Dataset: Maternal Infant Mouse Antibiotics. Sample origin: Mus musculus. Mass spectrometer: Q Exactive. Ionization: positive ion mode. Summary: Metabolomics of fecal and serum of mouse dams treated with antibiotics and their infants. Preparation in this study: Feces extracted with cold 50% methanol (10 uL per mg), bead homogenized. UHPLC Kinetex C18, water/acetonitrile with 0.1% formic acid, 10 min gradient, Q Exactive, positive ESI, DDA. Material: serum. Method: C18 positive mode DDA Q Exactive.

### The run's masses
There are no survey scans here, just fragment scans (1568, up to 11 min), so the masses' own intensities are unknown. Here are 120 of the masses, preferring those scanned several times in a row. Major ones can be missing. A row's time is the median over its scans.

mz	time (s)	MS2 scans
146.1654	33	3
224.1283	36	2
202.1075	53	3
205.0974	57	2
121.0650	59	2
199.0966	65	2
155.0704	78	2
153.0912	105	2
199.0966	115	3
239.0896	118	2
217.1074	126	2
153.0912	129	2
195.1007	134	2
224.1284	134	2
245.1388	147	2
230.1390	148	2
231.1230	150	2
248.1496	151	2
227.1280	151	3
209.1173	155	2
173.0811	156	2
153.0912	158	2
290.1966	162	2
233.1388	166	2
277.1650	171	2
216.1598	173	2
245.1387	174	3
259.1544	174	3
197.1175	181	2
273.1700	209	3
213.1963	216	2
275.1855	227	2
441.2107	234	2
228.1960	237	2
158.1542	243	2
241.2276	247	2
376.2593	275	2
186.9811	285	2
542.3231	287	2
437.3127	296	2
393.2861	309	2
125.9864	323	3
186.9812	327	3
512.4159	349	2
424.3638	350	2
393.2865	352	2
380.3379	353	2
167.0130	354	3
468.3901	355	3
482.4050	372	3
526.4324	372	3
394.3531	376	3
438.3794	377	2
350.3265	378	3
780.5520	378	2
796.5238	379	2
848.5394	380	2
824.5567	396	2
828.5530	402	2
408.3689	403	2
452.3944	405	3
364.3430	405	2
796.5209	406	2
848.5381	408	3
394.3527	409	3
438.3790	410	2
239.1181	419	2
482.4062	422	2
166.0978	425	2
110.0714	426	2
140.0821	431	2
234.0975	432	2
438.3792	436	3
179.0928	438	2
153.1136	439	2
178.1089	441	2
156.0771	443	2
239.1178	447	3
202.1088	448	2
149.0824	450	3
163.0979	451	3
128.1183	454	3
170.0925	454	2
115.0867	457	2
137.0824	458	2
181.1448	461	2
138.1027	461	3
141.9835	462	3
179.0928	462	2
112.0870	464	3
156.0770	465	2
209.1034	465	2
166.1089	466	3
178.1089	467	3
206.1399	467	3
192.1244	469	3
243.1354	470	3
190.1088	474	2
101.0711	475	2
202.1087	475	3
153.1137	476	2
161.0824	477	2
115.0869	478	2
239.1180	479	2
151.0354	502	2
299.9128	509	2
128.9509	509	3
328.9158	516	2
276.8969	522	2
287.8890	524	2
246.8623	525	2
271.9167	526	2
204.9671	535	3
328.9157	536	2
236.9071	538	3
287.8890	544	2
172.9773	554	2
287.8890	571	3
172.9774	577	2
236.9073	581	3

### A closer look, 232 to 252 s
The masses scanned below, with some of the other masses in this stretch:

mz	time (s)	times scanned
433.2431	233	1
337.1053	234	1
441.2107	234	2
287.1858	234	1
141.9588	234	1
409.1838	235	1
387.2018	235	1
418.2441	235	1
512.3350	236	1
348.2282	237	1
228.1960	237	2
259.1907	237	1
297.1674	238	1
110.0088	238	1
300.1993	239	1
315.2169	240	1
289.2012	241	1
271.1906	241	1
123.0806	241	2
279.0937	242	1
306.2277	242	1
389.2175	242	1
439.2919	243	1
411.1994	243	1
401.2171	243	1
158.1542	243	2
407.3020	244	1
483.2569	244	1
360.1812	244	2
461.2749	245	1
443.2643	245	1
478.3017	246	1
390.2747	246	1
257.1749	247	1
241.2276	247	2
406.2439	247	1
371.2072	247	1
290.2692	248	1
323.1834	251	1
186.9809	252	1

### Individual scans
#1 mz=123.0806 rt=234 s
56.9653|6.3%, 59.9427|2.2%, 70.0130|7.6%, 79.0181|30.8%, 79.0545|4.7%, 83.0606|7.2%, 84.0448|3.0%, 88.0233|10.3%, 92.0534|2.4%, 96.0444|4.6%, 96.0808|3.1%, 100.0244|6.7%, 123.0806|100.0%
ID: Ion formula C8H11O+; adduct and structure open. Possibly formed in the source.

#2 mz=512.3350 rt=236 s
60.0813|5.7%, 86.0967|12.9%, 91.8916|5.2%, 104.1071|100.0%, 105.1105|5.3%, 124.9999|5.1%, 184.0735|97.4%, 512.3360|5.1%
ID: Tentatively the lipid LPC 16:0;O (C24H50NO8P, [M+H]+).
Peaks:
  60.0813: C3H10N+
  86.0967: C5H12N+
  104.1071: C5H14NO+
  124.9999: C2H6O4P+
  184.0735: C5H15NO4P+
  512.3360: C24H51NO8P+ precursor

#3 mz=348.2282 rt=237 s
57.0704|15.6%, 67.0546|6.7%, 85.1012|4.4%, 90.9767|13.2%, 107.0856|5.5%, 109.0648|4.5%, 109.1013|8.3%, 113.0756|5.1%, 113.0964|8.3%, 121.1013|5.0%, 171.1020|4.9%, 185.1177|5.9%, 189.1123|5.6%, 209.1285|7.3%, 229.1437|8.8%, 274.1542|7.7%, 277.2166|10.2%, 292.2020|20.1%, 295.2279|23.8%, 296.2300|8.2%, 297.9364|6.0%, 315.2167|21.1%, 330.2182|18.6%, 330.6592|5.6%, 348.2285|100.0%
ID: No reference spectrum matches. Formula: undetermined. Mass differences fit H2O to 330.2182. Fragments with one fitting formula: 171.1020 C9H15O3+, 121.1013 C9H13+, 113.0964 C7H13O+, 109.1013 C8H13+, 109.0648 C7H9O+, 107.0856 C8H11+, 85.1012 C6H13+, 67.0546 C5H7+, 57.0704 C4H9+.

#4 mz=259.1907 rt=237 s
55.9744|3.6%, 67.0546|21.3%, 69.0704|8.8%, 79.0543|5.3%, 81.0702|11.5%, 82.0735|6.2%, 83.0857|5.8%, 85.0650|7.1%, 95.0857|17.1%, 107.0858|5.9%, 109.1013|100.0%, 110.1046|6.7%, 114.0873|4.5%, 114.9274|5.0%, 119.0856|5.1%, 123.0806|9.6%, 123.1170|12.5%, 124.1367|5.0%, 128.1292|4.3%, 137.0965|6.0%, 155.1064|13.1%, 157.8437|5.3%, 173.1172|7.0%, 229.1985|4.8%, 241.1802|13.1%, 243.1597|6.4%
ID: C14H27O4+; most likely C14H26O4 as [M+H]+. No structure assigned.
Peaks:
  67.0546: C5H7+
  69.0704: C5H9+
  79.0543: C6H7+
  81.0702: C6H9+
  83.0857: C6H11+
  85.0650: C5H9O+
  95.0857: C7H11+
  107.0858: C8H11+
  109.1013: C8H13+
  119.0856: C9H11+
  123.0806: C8H11O+
  123.1170: C9H15+
  137.0965: C9H13O+
  155.1064: C9H15O2+
  173.1172: C9H17O3+
  241.1802: C14H25O3+
  243.1597: C13H23O4+

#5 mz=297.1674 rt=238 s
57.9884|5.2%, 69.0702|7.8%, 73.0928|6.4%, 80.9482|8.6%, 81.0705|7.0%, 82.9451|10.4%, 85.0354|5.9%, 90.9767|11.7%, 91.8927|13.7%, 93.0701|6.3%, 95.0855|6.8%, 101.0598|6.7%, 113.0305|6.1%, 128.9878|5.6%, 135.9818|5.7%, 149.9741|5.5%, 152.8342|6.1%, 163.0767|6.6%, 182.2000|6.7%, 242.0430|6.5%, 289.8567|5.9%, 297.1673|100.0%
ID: Ion formula C14H26NaO5+; adduct and structure open. Another ion of the same compound would help confirm this.

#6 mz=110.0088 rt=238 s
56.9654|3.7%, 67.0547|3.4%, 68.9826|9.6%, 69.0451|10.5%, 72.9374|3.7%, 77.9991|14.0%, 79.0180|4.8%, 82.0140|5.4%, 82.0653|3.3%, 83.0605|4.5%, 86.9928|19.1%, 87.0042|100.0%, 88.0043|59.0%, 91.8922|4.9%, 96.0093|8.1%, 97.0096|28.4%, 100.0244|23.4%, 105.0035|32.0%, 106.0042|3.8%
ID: Reads as magnesium adduct ion (MgC3H4NO2+). This scan alone may not settle the call.

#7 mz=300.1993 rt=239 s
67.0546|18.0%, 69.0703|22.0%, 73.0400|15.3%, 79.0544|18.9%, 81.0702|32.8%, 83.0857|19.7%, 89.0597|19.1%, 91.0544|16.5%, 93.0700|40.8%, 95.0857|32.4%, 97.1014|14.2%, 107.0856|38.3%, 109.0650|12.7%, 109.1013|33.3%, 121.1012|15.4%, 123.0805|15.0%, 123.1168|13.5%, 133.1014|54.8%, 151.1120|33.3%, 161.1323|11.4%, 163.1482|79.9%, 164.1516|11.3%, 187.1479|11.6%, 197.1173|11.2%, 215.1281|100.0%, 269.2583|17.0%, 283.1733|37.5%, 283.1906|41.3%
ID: Ion formula C16H30NO2S+; adduct and structure open. This scan alone may not settle the call.
Peaks:
  67.0546: C5H7+
  69.0703: C5H9+
  79.0544: C6H7+
  81.0702: C6H9+
  83.0857: C6H11+
  91.0544: C7H7+
  93.0700: C7H9+
  95.0857: C7H11+
  97.1014: C7H13+
  107.0856: C8H11+
  109.0650: C7H9O+
  109.1013: C8H13+
  121.1012: C9H13+
  123.0805: C8H11O+
  123.1168: C9H15+
  133.1014: C10H13+
  151.1120: C10H15O+
  161.1323: C12H17+
  163.1482: C12H19+
  187.1479: C14H19+
  283.1733: C16H27O2S+

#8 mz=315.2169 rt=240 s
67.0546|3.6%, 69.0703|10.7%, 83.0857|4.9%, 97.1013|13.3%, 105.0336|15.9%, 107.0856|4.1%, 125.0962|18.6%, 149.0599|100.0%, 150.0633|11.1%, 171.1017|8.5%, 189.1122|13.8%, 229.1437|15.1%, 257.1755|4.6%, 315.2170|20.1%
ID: Best ion formula, uncertain: C17H31O5+. Another ion of the same compound would help confirm this.
Peaks:
  69.0703: C5H9+
  83.0857: C6H11+
  97.1013: C7H13+
  105.0336: C7H5O+
  107.0856: C8H11+
  125.0962: C8H13O+
  149.0599: C9H9O2+
  171.1017: C9H15O3+
  189.1122: C9H17O4+
  229.1437: C12H21O4+
  257.1755: C14H25O4+
  315.2170: C17H31O5+ precursor

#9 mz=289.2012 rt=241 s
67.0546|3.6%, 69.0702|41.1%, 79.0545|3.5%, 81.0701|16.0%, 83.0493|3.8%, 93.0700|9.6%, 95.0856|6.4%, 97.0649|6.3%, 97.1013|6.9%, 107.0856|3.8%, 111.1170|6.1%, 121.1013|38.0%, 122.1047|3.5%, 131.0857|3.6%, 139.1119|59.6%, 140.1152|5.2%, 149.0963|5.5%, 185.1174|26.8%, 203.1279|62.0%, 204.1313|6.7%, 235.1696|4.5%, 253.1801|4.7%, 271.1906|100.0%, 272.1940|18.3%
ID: [M+H]+ of C15H28O5; best candidate, uncertain: neopentyl glycol sebacate, CC(C)(CO)COC(=O)CCCCCCCCC(=O)O.
Peaks:
  69.0702: C5H9+
  81.0701: C6H9+
  93.0700: C7H9+
  95.0856: C7H11+
  97.0649: C6H9O+
  97.1013: C7H13+
  111.1170: C8H15+
  121.1013: C9H13+
  139.1119: C9H15O+
  149.0963: C10H13O+
  185.1174: C10H17O3+
  203.1279: C10H19O4+
  235.1696: C15H23O2+
  253.1801: C15H25O3+
  271.1906: C15H27O4+
Chance of each structure for C15H28O5 [M+H]+:
  neopentyl glycol sebacate, CC(C)(CO)COC(=O)CCCCCCCCC(=O)O: 51%
  10-(5-hydroxypentoxy)-10-oxodecanoic acid, O=C(O)CCCCCCCCC(=O)OCCCCCO: 4%
  10-(4-hydroxypentoxy)-10-oxodecanoic acid, CC(O)CCCOC(=O)CCCCCCCCC(=O)O: 4%
  other: 41%

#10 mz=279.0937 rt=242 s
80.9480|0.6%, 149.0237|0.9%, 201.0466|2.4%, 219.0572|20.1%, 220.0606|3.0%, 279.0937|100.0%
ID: Best ion formula, uncertain: C18H16OP+.

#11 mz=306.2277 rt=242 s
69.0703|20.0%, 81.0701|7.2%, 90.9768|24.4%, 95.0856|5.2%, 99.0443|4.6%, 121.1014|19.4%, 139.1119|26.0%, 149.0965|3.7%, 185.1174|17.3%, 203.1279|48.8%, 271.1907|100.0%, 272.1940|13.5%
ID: Appears at about the same time as scan 9, and the two masses fit one molecule, C15H28O5, as [M+H]+ there and [M+NH4]+ here. The ion is then C15H32NO5+.
Peaks:
  69.0703: C5H9+
  81.0701: C6H9+
  95.0856: C7H11+
  99.0443: C5H7O2+
  121.1014: C9H13+
  139.1119: C9H15O+
  203.1279: C10H19O4+
  271.1907: C15H27O4+
Chance of each structure for C15H28O5 [M+NH4]+:
  neopentyl glycol sebacate, CC(C)(CO)COC(=O)CCCCCCCCC(=O)O: 44%
  other: 56%

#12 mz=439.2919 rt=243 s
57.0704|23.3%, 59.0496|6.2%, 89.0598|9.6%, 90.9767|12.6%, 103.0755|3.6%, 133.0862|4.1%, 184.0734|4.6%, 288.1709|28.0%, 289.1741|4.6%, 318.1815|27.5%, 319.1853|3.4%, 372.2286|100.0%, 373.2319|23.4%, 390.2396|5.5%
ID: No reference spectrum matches. Ranked ion formulas (unconfirmed): C22H39N4O5+, score 0.08. Fragments with one fitting formula: 89.0598 C4H9O2+, 59.0496 C3H7O+, 57.0704 C4H9+.

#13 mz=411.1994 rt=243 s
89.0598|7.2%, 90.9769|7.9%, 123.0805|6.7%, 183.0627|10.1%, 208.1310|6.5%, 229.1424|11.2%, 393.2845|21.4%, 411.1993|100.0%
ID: Ion formula C19H32NaO8+; adduct and structure open. This scan alone may not settle the call.

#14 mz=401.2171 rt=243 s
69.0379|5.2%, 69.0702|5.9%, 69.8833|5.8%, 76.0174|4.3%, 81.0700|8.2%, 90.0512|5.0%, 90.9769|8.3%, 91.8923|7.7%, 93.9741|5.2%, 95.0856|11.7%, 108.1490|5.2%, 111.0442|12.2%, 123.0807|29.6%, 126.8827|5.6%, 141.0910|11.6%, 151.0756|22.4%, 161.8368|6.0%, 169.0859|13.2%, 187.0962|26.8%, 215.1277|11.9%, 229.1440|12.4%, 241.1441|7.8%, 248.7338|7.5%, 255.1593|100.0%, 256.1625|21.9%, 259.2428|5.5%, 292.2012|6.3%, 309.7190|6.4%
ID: Best ion formula, uncertain: C20H33O8+.
Peaks:
  69.0702: C5H9+
  81.0700: C6H9+
  95.0856: C7H11+
  111.0442: C6H7O2+
  123.0807: C8H11O+
  141.0910: C8H13O2+
  151.0756: C9H11O2+
  169.0859: C9H13O3+
  187.0962: C9H15O4+
  215.1277: C11H19O4+
  229.1440: C12H21O4+
  241.1441: C13H21O4+
  255.1593: C14H23O4+

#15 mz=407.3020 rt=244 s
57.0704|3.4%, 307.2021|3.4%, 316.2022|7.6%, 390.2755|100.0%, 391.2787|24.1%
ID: C22H39N4O3+; most likely C22H35N3O3 as [M+NH4]+. No structure assigned. Likely class: Benzene and substituted derivatives.
Peaks:
  390.2755: C22H36N3O3+

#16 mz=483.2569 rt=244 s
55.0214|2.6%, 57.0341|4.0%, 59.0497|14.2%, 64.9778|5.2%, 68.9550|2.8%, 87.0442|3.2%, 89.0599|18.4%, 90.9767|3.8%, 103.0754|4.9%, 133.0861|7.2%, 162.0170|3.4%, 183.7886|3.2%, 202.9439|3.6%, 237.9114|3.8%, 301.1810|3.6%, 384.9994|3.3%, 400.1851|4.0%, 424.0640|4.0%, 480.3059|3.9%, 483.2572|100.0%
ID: C23H40NaO9+; most likely C23H40O9 as [M+Na]+. No structure assigned. Another ion of the same compound would help confirm this.
Peaks:
  57.0341: C3H5O+
  59.0497: C3H7O+
  87.0442: C4H7O2+
  89.0599: C4H9O2+
  103.0754: C5H11O2+
  133.0861: C6H13O3+
  483.2572: C23H40NaO9+ precursor

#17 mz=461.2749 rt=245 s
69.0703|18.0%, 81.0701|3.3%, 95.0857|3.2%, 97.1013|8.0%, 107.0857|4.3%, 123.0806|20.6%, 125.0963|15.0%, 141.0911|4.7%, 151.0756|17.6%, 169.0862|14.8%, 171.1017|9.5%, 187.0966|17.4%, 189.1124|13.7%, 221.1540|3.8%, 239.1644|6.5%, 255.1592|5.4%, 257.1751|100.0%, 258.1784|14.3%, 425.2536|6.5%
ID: Appears at about the same time as scan 16, and the two masses fit one molecule, C23H40O9, as [M+Na]+ there and [M+H]+ here. So this ion is probably C23H41O9+.
Peaks:
  69.0703: C5H9+
  97.1013: C7H13+
  107.0857: C8H11+
  123.0806: C8H11O+
  125.0963: C8H13O+
  141.0911: C8H13O2+
  151.0756: C9H11O2+
  169.0862: C9H13O3+
  171.1017: C9H15O3+
  187.0966: C9H15O4+
  189.1124: C9H17O4+
  239.1644: C14H23O3+
  255.1592: C14H23O4+
  257.1751: C14H25O4+
  425.2536: C23H37O7+

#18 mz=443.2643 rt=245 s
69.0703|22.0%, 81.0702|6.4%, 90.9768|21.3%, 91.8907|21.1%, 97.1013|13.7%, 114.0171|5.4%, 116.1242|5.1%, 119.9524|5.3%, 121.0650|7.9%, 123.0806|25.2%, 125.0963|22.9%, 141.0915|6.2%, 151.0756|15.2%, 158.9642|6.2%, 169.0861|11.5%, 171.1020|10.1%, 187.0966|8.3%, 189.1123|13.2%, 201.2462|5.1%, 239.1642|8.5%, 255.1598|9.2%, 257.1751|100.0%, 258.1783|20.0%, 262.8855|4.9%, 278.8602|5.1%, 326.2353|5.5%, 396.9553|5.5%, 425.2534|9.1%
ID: Ion formula C23H39O8+; adduct and structure open.
Peaks:
  69.0703: C5H9+
  81.0702: C6H9+
  97.1013: C7H13+
  121.0650: C8H9O+
  123.0806: C8H11O+
  125.0963: C8H13O+
  141.0915: C8H13O2+
  151.0756: C9H11O2+
  169.0861: C9H13O3+
  171.1020: C9H15O3+
  187.0966: C9H15O4+
  189.1123: C9H17O4+
  239.1642: C14H23O3+
  255.1598: C14H23O4+
  257.1751: C14H25O4+
  425.2534: C23H37O7+

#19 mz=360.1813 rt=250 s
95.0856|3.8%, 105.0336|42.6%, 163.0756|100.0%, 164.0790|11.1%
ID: [M+NH4]+ of C20H22O5; best candidate, uncertain: Di(propylene glycol) dibenzoate, CC(COCC(C)OC(=O)c1ccccc1)OC(=O)c1ccccc1. Likely class: Benzene and substituted derivatives.
Peaks:
  105.0336: C7H5O+
  163.0756: C10H11O2+
Chance of each structure for C20H22O5 [M+NH4]+:
  Di(propylene glycol) dibenzoate, CC(COCC(C)OC(=O)c1ccccc1)OC(=O)c1ccccc1: 62%
  2-(2-benzoyloxypropoxy)propyl benzoate, CC(COC(=O)c1ccccc1)OCC(C)OC(=O)c1ccccc1: 14%
  2-(1-benzoyloxypropan-2-yloxy)propyl benzoate, CC(COC(=O)c1ccccc1)OC(C)COC(=O)c1ccccc1: 6%
  3-(3-benzoyloxypropoxy)propyl benzoate, O=C(OCCCOCCCOC(=O)c1ccccc1)c1ccccc1: 4%
  other: 14%

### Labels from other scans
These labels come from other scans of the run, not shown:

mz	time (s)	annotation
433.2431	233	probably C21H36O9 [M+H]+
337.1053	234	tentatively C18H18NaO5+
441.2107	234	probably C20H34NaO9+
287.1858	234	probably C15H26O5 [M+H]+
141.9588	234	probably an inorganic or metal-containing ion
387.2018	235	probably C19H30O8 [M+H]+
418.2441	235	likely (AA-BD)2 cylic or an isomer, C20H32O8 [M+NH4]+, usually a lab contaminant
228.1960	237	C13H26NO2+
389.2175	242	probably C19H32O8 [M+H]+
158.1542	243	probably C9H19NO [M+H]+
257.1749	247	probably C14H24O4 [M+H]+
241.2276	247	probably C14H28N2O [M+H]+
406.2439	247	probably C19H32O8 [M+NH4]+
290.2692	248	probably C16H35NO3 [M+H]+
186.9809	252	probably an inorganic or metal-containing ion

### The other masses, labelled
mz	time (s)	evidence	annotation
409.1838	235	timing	probably [M+Na]+ of the molecule that gives 387.2018 (C19H30O8)
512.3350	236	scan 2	tentatively LPC 16:0;O, C24H50NO8P [M+H]+
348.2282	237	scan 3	no label
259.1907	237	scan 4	probably C14H26O4 [M+H]+
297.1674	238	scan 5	probably C14H26NaO5+
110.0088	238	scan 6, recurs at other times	probably a magnesium adduct ion (perhaps background, or a peak's tail)
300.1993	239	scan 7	probably C16H30NO2S+
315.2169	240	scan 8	tentatively C17H31O5+
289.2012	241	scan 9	tentatively neopentyl glycol sebacate, C15H28O5 [M+H]+, usually a lab contaminant
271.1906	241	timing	probably [M+H-H2O]+ of the molecule that gives 289.2012 (tentatively neopentyl glycol sebacate), usually a lab contaminant
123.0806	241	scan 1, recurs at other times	probably C8H11O+ (perhaps background, or a peak's tail)
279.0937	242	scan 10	tentatively C18H16OP+
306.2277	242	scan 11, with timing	probably [M+NH4]+ of the molecule that gives 289.2012 (tentatively neopentyl glycol sebacate), usually a lab contaminant
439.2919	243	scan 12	no label
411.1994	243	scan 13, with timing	probably [M+Na]+ of the molecule that gives 389.2175 (C19H32O8)
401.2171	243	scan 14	tentatively C20H33O8+
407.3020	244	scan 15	probably C22H35N3O3 [M+NH4]+
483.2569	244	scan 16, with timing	probably [M+Na]+ of the molecule that gives 461.2749 (C23H40O9)
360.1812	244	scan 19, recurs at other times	tentatively Di(propylene glycol) dibenzoate, C20H22O5 [M+NH4]+, usually a lab contaminant (perhaps background, or a peak's tail)
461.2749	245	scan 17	probably C23H40O9 [M+H]+
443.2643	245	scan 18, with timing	probably [M+H-H2O]+ of the molecule that gives 461.2749 (C23H40O9)
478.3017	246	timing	probably [M+NH4]+ of the molecule that gives 461.2749 (C23H40O9)
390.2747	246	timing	probably [M+H]+ of the molecule that gives 407.3020 (C22H35N3O3)
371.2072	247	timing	probably [M+H-H2O]+ of the molecule that gives 406.2439 (C19H32O8)
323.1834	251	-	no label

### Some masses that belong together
- At 235 s, 2 masses probably come from one molecule, C19H30O8: 387.2018 [M+H]+ and 409.1838 [M+Na]+.
- At 241 s, 3 masses probably come from one molecule, tentatively neopentyl glycol sebacate (C15H28O5), usually a lab contaminant: 289.2012 [M+H]+, 306.2277 [M+NH4]+ and 271.1906 [M+H-H2O]+.
- At 242 s, 2 masses probably come from one molecule, C19H32O8: 389.2175 [M+H]+ and 411.1994 [M+Na]+.
- At 244 s, 2 masses probably come from one molecule, C22H35N3O3: 407.3020 [M+NH4]+ and 390.2747 [M+H]+.
- At 245 s, 4 masses probably come from one molecule, C23H40O9: 461.2749 [M+H]+, 483.2569 [M+Na]+, 478.3017 [M+NH4]+ and 443.2643 [M+H-H2O]+.
- At 247 s, 2 masses probably come from one molecule, C19H32O8: 406.2439 [M+NH4]+ and 371.2072 [M+H-H2O]+.